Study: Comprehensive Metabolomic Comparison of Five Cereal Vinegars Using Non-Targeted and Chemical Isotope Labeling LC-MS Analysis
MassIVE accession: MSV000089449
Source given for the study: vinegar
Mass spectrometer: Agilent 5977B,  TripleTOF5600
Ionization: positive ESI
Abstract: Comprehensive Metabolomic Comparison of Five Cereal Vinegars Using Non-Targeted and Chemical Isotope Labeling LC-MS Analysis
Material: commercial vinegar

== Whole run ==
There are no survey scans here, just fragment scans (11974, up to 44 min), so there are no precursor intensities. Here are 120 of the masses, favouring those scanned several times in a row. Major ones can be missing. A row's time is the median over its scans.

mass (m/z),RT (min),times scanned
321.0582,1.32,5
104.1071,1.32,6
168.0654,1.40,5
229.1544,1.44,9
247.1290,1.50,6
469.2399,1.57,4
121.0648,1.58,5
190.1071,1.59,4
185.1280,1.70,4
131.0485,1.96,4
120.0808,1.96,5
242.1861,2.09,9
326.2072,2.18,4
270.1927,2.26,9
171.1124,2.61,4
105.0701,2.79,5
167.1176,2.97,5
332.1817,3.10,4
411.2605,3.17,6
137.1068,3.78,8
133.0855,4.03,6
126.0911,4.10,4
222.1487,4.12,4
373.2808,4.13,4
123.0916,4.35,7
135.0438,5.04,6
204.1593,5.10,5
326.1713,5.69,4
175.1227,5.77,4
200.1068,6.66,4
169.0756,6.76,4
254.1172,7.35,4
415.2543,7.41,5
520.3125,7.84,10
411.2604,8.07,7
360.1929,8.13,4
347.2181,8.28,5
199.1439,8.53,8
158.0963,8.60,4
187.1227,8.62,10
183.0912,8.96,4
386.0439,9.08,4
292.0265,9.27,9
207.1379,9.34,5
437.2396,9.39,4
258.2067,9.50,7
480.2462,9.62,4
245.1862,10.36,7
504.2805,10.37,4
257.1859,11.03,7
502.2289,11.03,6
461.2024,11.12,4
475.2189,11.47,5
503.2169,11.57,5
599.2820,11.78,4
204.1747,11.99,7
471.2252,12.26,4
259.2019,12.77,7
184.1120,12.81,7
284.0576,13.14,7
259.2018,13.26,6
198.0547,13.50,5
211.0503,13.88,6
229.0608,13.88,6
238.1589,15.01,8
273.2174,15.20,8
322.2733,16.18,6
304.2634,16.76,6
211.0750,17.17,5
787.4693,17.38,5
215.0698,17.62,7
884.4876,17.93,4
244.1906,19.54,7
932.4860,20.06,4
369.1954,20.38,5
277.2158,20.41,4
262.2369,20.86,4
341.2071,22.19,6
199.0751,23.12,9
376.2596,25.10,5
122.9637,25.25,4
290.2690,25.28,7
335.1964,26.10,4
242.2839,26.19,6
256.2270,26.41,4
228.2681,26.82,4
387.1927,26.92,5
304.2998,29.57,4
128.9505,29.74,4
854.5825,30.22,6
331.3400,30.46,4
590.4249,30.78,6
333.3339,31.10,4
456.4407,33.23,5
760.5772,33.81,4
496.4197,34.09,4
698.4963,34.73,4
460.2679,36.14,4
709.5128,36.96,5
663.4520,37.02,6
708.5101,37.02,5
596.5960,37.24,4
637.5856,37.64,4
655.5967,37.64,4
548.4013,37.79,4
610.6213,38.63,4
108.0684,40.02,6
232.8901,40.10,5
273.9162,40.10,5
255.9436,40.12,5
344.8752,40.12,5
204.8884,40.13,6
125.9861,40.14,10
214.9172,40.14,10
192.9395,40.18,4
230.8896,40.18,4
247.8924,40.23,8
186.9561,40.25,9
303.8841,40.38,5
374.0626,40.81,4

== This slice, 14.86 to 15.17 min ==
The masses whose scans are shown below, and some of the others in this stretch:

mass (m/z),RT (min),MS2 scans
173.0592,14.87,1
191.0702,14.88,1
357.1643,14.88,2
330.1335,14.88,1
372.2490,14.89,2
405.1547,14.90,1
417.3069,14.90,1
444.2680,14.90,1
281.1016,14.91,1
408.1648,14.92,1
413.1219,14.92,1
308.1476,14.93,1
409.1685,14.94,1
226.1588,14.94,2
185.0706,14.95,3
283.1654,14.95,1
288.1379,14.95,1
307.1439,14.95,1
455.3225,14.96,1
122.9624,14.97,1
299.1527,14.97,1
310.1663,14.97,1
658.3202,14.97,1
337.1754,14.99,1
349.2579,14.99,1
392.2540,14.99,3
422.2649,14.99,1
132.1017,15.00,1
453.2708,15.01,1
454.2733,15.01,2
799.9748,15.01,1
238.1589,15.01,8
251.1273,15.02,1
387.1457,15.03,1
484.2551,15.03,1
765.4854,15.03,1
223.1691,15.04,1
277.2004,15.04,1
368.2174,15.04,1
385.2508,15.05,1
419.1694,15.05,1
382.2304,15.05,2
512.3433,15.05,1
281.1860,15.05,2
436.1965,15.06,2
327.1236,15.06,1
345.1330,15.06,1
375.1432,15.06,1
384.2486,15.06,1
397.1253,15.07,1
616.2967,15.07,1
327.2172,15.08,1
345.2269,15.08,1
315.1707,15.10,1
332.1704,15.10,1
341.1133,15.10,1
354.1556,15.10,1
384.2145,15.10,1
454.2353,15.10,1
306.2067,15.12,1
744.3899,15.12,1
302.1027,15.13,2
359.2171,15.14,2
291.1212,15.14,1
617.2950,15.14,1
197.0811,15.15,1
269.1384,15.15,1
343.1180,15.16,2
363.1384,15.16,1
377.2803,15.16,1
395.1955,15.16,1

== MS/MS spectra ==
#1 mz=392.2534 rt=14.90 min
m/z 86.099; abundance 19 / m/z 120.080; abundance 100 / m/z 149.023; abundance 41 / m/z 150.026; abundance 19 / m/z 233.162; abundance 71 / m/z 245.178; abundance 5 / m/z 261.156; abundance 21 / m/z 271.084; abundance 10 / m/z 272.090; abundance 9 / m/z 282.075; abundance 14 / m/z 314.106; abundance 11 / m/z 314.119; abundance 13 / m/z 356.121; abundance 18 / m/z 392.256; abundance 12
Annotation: Ion C21H34N3O4+, likely [M+H]+ of C21H33N3O4; structure open. Estimated probability 0.88.
Peak formulas, by exact mass:
- 392.256: C21H34N3O4+ precursor
- 149.023: C8H5O3+
- 120.080: C8H10N+
Chance of each structure for C21H33N3O4 [M+H]+:
- Phe-Leu-Leu, CC(C)CC(NC(=O)C(CC(C)C)NC(=O)C(N)Cc1ccccc1)C(=O)O 0.18
- Leu-Phe-Leu, CC(C)CC(N)C(=O)NC(Cc1ccccc1)C(=O)NC(CC(C)C)C(=O)O 0.10
- Phe-Ile-Leu, CCC(C)C(NC(=O)C(N)Cc1ccccc1)C(=O)NC(CC(C)C)C(=O)O 0.09
- Phe-Leu-Ile, CCC(C)C(NC(=O)C(CC(C)C)NC(=O)C(N)Cc1ccccc1)C(=O)O 0.08
- Ile-Phe-Leu, CCC(C)C(N)C(=O)NC(Cc1ccccc1)C(=O)NC(CC(C)C)C(=O)O 0.08
- not listed 0.47

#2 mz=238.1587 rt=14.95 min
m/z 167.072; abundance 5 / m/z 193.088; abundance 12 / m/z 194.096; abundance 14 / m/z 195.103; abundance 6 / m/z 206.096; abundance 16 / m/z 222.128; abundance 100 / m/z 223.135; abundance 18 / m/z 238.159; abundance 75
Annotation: Ion C17H20N+, likely [M+H]+ of C17H19N; structure open. Estimated probability 0.89.
Peak formulas, by exact mass:
- 238.159: C17H20N+ precursor
- 223.135: C16H17N+•
- 222.128: C16H16N+
- 194.096: C14H12N+

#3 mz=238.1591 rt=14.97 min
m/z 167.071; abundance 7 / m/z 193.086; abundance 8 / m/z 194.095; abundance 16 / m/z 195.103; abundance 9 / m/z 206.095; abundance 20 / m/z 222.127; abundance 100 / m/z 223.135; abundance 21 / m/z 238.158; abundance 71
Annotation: Ranked ion formulas (unconfirmed): C17H20N+ 0.91. If right, neutral C17H19N, [M+H]+. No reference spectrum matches.

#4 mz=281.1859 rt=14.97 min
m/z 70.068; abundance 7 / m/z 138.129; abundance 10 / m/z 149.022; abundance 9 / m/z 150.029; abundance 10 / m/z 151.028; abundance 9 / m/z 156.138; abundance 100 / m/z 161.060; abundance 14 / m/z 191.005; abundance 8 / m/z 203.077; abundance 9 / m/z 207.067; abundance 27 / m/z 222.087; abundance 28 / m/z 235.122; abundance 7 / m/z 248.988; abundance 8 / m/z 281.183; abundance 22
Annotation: Ion C15H25N2O3+, likely [M+H]+ of C15H24N2O3; structure open. Estimated probability 0.71.
Peak formulas, by exact mass:
- 281.183: C15H25N2O3+ precursor
- 156.138: C9H18NO+

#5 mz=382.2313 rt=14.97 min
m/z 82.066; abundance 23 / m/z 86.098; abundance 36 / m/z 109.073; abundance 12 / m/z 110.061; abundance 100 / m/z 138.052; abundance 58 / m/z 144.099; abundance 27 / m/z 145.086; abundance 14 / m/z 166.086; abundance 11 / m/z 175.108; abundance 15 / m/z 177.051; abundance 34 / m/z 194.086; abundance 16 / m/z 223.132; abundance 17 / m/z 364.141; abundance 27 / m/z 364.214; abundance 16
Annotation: By mass alone: 110.061 C6H8NO+, 82.066 C5H8N+. Formula: undetermined. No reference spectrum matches.

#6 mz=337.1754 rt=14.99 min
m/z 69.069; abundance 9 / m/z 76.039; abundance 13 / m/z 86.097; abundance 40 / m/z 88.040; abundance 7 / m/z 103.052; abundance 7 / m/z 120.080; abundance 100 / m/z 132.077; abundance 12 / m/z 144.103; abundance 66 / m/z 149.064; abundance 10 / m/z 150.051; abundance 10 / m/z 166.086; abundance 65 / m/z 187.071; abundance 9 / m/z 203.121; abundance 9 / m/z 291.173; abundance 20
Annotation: Ion C17H25N2O5+, likely [M+H]+ of C17H24N2O5; structure open. Estimated probability 0.88. Class: Carboxylic acids and derivatives.
Peak formulas, by exact mass:
- 187.071: C7H11N2O4+
- 166.086: C9H12NO2+
- 144.103: C7H14NO2+
- 120.080: C8H10N+
- 88.040: C3H6NO2+
- 86.097: C5H12N+
- 76.039: C2H6NO2+
- 69.069: C5H9+
Chance of each structure for C17H24N2O5 [M+H]+:
- CC(C)CC(NC(=O)CO)C(=O)NC(Cc1ccccc1)C(=O)O (in silico) 0.17
- not listed 0.83

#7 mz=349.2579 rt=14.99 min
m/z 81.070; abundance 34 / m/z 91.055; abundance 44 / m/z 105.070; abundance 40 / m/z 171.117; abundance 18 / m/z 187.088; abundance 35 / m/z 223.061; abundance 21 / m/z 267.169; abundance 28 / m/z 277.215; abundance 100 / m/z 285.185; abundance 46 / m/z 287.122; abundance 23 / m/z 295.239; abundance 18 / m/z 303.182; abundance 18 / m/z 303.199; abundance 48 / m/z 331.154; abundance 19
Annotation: Ion formula probably C18H37O6+. This spectrum alone may not be enough to confirm it.

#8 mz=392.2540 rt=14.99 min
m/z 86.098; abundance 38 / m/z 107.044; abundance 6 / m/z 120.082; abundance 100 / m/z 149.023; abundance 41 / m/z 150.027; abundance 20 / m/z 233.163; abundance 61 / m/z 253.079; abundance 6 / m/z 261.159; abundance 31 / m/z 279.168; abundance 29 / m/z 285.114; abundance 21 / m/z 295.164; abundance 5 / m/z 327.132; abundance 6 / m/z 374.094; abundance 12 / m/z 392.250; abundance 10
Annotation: Ion C21H34N3O4+, likely [M+H]+ of C21H33N3O4; structure open. A better scan would help confirm this. Estimated probability 0.82.
Peak formulas, by exact mass:
- 295.164: C15H23N2O4+
- 261.159: C15H21N2O2+
- 149.023: C8H5O3+
- 120.082: C8H10N+
Chance of each structure for C21H33N3O4 [M+H]+:
- Phe-Leu-Leu, CC(C)CC(NC(=O)C(CC(C)C)NC(=O)C(N)Cc1ccccc1)C(=O)O 0.16
- Leu-Phe-Leu, CC(C)CC(N)C(=O)NC(Cc1ccccc1)C(=O)NC(CC(C)C)C(=O)O 0.09
- Phe-Ile-Leu, CCC(C)C(NC(=O)C(N)Cc1ccccc1)C(=O)NC(CC(C)C)C(=O)O 0.08
- Phe-Leu-Ile, CCC(C)C(NC(=O)C(CC(C)C)NC(=O)C(N)Cc1ccccc1)C(=O)O 0.07
- Ile-Phe-Leu, CCC(C)C(N)C(=O)NC(Cc1ccccc1)C(=O)NC(CC(C)C)C(=O)O 0.07
- not listed 0.53

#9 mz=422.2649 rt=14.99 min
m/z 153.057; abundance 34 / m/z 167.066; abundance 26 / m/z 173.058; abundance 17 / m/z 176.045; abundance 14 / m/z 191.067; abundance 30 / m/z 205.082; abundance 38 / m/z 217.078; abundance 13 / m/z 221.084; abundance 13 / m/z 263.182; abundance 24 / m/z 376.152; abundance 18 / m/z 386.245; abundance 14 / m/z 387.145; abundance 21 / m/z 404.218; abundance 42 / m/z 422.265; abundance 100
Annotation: Precursor loses 2 H2O to 386.245. Formula: undetermined. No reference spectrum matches.

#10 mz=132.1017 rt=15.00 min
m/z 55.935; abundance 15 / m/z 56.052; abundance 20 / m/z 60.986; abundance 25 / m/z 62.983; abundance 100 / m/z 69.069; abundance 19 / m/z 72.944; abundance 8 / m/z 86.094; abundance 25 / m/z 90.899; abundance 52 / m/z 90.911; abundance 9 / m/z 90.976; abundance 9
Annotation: Ion formula C6H14NO2+; adduct and structure open. Some main peaks are unassigned, so the spectrum may be mixed.

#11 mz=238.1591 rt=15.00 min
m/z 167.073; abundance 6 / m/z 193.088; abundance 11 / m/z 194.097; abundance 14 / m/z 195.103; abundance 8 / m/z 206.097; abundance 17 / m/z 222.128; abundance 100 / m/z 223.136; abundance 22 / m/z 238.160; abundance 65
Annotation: Ion C17H20N+, likely [M+H]+ of C17H19N; structure open. Estimated probability 0.89.
Peak formulas, by exact mass:
- 238.160: C17H20N+ precursor
- 223.136: C16H17N+•
- 222.128: C16H16N+
- 194.097: C14H12N+

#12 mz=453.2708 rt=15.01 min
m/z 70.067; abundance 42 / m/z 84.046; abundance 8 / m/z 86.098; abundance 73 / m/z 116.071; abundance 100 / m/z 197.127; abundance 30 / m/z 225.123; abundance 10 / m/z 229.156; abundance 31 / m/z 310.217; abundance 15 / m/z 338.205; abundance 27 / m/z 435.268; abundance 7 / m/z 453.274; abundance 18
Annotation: By mass alone: 116.071 C5H10NO2+, 84.046 C4H6NO+. Formula: undetermined. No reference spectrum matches.

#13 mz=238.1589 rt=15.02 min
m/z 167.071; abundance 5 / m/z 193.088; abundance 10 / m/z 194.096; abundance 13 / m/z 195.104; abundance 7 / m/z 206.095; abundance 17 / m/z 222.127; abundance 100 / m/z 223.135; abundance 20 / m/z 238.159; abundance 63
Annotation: Ion C17H20N+, likely [M+H]+ of C17H19N; structure open. Estimated probability 0.89.
Peak formulas, by exact mass:
- 238.159: C17H20N+ precursor
- 223.135: C16H17N+•
- 222.127: C16H16N+
- 194.096: C14H12N+

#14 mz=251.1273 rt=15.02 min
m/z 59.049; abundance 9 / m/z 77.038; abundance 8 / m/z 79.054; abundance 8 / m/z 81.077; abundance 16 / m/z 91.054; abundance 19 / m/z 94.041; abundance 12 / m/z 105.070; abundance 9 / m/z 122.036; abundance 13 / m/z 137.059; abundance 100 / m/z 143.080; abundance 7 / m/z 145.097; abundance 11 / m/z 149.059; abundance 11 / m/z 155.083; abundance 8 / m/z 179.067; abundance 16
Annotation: Ion formula C14H19O4+; adduct and structure open. Estimated probability 0.96.
Peak formulas, by exact mass:
- 149.059: C9H9O2+
- 137.059: C8H9O2+
- 122.036: C7H6O2+•
- 105.070: C8H9+
- 94.041: C6H6O+•
- 91.054: C7H7+
- 79.054: C6H7+
- 77.038: C6H5+
- 59.049: C3H7O+

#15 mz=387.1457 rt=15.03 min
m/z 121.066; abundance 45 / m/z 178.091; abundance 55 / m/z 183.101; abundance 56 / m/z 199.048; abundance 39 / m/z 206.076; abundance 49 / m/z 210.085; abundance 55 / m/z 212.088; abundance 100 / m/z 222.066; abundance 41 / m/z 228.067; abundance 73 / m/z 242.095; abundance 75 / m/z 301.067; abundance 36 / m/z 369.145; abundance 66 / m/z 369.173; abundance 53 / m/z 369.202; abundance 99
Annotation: By mass alone: 121.066 C8H9O+. Formula: undetermined. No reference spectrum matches.

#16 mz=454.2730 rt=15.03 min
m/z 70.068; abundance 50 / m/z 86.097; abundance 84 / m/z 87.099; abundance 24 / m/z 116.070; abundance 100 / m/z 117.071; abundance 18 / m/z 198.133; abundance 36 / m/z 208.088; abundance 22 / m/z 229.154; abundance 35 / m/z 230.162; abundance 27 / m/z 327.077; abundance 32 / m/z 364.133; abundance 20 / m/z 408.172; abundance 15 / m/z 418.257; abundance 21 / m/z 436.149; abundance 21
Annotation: By mass alone: 116.070 C5H10NO2+, 86.097 C5H12N+. Possible markers: 86.097 (leucine or isoleucine immonium). Formula: undetermined. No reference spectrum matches.

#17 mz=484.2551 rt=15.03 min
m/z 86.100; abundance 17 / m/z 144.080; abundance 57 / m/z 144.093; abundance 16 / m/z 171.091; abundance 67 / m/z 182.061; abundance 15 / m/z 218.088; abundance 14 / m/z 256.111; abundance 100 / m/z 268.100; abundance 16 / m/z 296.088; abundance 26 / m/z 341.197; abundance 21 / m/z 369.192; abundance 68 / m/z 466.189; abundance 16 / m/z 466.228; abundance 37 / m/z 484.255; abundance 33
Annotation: Ion formula probably C25H34N5O5+. Estimated probability 0.54.
Peak formulas, by exact mass:
- 484.255: C25H34N5O5+ precursor
- 369.192: C20H25N4O3+
- 341.197: C19H25N4O2+
- 256.111: C16H16O3+•
- 218.088: C6H12N5O4+
- 182.061: C12H8NO+
- 171.091: C11H11N2+
- 144.093: C11H12+•
- 144.080: C10H10N+

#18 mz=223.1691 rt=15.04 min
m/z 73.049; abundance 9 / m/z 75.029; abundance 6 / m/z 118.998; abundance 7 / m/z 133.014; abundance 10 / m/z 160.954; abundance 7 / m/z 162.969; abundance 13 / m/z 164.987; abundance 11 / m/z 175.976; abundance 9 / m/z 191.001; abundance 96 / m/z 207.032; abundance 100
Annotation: Ion formula probably C14H23O2+. This spectrum alone may not be enough to confirm it. Some main peaks are unassigned, so the spectrum may be mixed.

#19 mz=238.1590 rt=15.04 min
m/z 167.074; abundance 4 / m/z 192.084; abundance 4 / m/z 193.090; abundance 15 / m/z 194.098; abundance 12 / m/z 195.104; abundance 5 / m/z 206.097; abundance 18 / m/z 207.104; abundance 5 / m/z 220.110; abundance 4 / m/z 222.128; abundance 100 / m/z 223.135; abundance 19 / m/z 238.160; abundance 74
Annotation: Ion C17H20N+, likely [M+H]+ of C17H19N; structure open. Estimated probability 0.89.
Peak formulas, by exact mass:
- 238.160: C17H20N+ precursor
- 223.135: C16H17N+•
- 222.128: C16H16N+
- 194.098: C14H12N+

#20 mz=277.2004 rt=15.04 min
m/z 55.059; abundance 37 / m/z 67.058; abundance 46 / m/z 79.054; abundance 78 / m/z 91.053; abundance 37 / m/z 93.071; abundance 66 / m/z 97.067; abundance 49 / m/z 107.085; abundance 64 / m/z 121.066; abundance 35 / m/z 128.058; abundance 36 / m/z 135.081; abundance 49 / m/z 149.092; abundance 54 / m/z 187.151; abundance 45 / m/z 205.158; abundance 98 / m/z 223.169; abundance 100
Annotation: Ion formula probably C14H29O5+.

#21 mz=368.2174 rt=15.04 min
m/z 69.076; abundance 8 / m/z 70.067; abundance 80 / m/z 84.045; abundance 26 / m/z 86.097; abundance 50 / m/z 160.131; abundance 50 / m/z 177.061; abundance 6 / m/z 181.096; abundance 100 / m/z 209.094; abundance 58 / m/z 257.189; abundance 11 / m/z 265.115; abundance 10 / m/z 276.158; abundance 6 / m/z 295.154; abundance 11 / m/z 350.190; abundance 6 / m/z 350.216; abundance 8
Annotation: Ion C18H30N3O5+, likely [M+H]+ of C18H29N3O5; structure open. Estimated probability 0.73.
Peak formulas, by exact mass:
- 295.154: C16H23O5+
- 276.158: C16H22NO3+
- 257.189: C16H23N3+•
- 209.094: C10H13N2O3+
- 86.097: C5H12N+
- 84.045: C4H6NO+

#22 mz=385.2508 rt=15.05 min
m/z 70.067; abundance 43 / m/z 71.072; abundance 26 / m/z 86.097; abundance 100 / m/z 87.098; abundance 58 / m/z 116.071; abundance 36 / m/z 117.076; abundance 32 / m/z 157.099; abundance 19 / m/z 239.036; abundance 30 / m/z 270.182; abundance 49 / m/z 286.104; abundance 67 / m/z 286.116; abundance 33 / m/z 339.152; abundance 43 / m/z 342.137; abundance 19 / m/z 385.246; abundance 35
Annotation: By mass alone: 116.071 C5H10NO2+, 86.097 C5H12N+. Possible markers: 86.097 (leucine or isoleucine immonium). Formula: undetermined. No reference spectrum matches.

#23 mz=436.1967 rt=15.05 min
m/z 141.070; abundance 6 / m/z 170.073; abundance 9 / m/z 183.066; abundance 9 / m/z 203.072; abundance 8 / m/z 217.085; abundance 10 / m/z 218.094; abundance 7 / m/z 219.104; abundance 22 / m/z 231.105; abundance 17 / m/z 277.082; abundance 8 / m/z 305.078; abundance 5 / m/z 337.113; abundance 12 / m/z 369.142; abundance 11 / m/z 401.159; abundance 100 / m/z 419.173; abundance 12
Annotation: Precursor loses NH3 to 419.173, H2O + NH3 to 401.159. By mass alone: 141.070 C11H9+. Formula: undetermined. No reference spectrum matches.

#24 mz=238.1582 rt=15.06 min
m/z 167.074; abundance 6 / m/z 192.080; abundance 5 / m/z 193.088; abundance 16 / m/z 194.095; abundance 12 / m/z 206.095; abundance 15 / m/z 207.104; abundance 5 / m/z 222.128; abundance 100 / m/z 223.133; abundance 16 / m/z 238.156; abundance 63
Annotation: Ranked ion formulas (unconfirmed): C17H20N+ 0.90. If right, neutral C17H19N, [M+H]+. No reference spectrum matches.

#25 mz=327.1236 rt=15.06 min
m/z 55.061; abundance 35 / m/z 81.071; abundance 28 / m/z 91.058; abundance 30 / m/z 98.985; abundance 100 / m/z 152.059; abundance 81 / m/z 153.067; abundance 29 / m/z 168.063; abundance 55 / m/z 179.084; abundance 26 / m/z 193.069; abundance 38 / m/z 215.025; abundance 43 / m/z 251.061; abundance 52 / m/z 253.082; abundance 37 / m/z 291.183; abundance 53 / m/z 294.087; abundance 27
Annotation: By mass alone: 81.071 C6H9+. Formula: undetermined. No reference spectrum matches.

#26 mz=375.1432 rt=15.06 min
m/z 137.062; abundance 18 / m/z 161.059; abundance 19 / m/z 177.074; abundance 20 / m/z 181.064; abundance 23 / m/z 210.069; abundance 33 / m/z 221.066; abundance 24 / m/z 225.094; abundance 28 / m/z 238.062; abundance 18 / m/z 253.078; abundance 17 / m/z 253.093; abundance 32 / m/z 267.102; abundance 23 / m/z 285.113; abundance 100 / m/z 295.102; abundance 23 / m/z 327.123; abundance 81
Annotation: Ion formula probably C20H23O7+. Estimated probability 0.81.
Peak formulas, by exact mass:
- 327.123: C19H19O5+
- 285.113: C17H17O4+
- 267.102: C17H15O3+
- 238.062: C15H10O3+•
- 221.066: C8H13O7+
- 210.069: C14H10O2+•
- 181.064: C13H9O+
- 161.059: C10H9O2+

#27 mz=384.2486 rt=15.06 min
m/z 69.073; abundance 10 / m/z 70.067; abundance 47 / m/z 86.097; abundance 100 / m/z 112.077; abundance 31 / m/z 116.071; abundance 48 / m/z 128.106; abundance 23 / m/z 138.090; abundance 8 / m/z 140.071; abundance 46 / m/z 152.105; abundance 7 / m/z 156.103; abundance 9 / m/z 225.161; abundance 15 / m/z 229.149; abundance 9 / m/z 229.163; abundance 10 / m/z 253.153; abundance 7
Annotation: By mass alone: 156.103 C8H14NO2+, 116.071 C5H10NO2+, 86.097 C5H12N+. Possible markers: 86.097 (leucine or isoleucine immonium). Formula: undetermined. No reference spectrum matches.

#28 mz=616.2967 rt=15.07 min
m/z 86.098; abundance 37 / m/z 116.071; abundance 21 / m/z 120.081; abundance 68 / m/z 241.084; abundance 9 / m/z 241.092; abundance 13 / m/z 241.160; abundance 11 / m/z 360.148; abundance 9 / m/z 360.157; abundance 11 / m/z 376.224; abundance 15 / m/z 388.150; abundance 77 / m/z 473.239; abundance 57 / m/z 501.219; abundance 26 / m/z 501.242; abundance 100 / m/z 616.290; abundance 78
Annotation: By mass alone: 120.081 C8H10N+, 116.071 C5H10NO2+. Possible markers: 120.081 (phenylalanine immonium). Formula: undetermined. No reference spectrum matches.

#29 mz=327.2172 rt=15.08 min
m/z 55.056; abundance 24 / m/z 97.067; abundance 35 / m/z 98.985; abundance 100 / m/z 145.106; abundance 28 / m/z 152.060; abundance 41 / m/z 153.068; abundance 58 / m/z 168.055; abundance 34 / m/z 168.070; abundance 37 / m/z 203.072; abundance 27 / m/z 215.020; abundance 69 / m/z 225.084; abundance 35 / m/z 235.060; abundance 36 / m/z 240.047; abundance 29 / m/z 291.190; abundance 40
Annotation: Formula: undetermined. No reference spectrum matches.

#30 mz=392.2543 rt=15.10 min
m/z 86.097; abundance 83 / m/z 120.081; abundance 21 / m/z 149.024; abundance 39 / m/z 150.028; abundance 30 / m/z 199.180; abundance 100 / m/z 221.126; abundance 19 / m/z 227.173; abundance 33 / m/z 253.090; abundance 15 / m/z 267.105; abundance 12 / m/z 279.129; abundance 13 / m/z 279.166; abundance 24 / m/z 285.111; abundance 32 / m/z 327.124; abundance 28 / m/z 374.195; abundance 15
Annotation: By mass alone: 120.081 C8H10N+, 86.097 C5H12N+. Possible markers: 120.081 (phenylalanine immonium), 86.097 (leucine or isoleucine immonium). Formula: undetermined. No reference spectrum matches.

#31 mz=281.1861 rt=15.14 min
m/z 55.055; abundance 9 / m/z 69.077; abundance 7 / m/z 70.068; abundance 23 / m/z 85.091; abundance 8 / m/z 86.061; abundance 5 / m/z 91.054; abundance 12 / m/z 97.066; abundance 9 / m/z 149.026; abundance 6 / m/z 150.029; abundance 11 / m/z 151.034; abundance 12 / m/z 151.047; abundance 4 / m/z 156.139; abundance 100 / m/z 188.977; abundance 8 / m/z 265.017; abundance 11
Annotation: Ion C15H25N2O3+, likely [M+H]+ of C15H24N2O3; structure open. Estimated probability 0.80.
Peak formulas, by exact mass:
- 156.139: C9H18NO+
- 97.066: C6H9O+
- 91.054: C7H7+
- 55.055: C4H7+

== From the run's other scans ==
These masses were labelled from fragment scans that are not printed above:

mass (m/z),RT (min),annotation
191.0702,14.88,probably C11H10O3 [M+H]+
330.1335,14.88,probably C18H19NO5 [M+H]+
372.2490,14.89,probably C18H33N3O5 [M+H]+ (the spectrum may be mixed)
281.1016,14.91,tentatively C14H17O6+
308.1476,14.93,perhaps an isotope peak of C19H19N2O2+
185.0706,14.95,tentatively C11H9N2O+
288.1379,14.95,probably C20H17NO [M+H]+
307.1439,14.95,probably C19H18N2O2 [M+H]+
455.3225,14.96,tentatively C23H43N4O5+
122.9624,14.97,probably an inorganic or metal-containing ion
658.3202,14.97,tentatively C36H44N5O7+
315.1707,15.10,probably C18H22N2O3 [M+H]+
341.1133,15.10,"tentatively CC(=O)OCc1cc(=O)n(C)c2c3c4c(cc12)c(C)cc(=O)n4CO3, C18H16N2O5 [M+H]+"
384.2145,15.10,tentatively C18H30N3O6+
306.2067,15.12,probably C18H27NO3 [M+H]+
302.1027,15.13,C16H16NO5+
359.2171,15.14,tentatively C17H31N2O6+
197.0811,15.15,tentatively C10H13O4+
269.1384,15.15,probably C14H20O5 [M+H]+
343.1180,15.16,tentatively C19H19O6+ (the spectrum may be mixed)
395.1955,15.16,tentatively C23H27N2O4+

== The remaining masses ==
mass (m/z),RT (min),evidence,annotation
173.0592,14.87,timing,probably [M+H-H2O]+ of the molecule that gives 191.0702 (C11H10O3)
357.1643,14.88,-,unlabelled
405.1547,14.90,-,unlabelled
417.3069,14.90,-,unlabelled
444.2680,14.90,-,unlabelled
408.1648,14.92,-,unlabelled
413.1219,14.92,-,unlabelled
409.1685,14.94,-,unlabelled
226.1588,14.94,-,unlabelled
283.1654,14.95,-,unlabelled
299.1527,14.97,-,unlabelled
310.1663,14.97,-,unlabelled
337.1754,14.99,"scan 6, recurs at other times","probably C17H24N2O5 [M+H]+ (perhaps background, or a peak's tail)"
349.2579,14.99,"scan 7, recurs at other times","tentatively C18H37O6+ (perhaps background, or a peak's tail)"
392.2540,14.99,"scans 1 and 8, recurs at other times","probably C21H33N3O4 [M+H]+ (perhaps background, or a peak's tail)"
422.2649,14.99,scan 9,unlabelled
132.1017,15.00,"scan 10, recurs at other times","probably C6H14NO2+ (the spectrum may be mixed) (perhaps background, or a peak's tail)"
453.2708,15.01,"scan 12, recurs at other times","unlabelled (perhaps background, or a peak's tail)"
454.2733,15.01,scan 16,unlabelled
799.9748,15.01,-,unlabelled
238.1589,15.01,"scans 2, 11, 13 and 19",probably C17H19N [M+H]+
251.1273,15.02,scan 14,C14H19O4+
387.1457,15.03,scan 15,unlabelled
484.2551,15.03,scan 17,tentatively C25H34N5O5+
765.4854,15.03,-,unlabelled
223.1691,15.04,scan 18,tentatively C14H23O2+ (the spectrum may be mixed)
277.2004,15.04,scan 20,tentatively C14H29O5+
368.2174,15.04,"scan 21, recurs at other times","probably C18H29N3O5 [M+H]+ (perhaps background, or a peak's tail)"
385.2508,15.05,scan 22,unlabelled
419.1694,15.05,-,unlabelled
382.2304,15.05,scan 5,unlabelled
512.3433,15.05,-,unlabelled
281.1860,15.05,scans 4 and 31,probably C15H24N2O3 [M+H]+
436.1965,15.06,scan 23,unlabelled
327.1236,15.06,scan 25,unlabelled
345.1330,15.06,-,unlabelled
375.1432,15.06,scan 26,tentatively C20H23O7+
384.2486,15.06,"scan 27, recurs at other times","unlabelled (perhaps background, or a peak's tail)"
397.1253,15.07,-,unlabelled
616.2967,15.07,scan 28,unlabelled
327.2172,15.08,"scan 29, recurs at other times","unlabelled (perhaps background, or a peak's tail)"
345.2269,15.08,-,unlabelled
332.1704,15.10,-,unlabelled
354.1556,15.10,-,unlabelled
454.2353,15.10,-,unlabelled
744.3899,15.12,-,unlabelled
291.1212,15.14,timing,probably [M+Na]+ of the molecule that gives 269.1384 (C14H20O5)
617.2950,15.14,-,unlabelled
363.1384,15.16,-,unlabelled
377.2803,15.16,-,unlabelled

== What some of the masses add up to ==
- At 14.88 min, 2 masses probably come from one molecule, C11H10O3: 191.0702 [M+H]+ and 173.0592 [M+H-H2O]+.
- At 15.15 min, 2 masses probably come from one molecule, C14H20O5: 269.1384 [M+H]+ and 291.1212 [M+Na]+.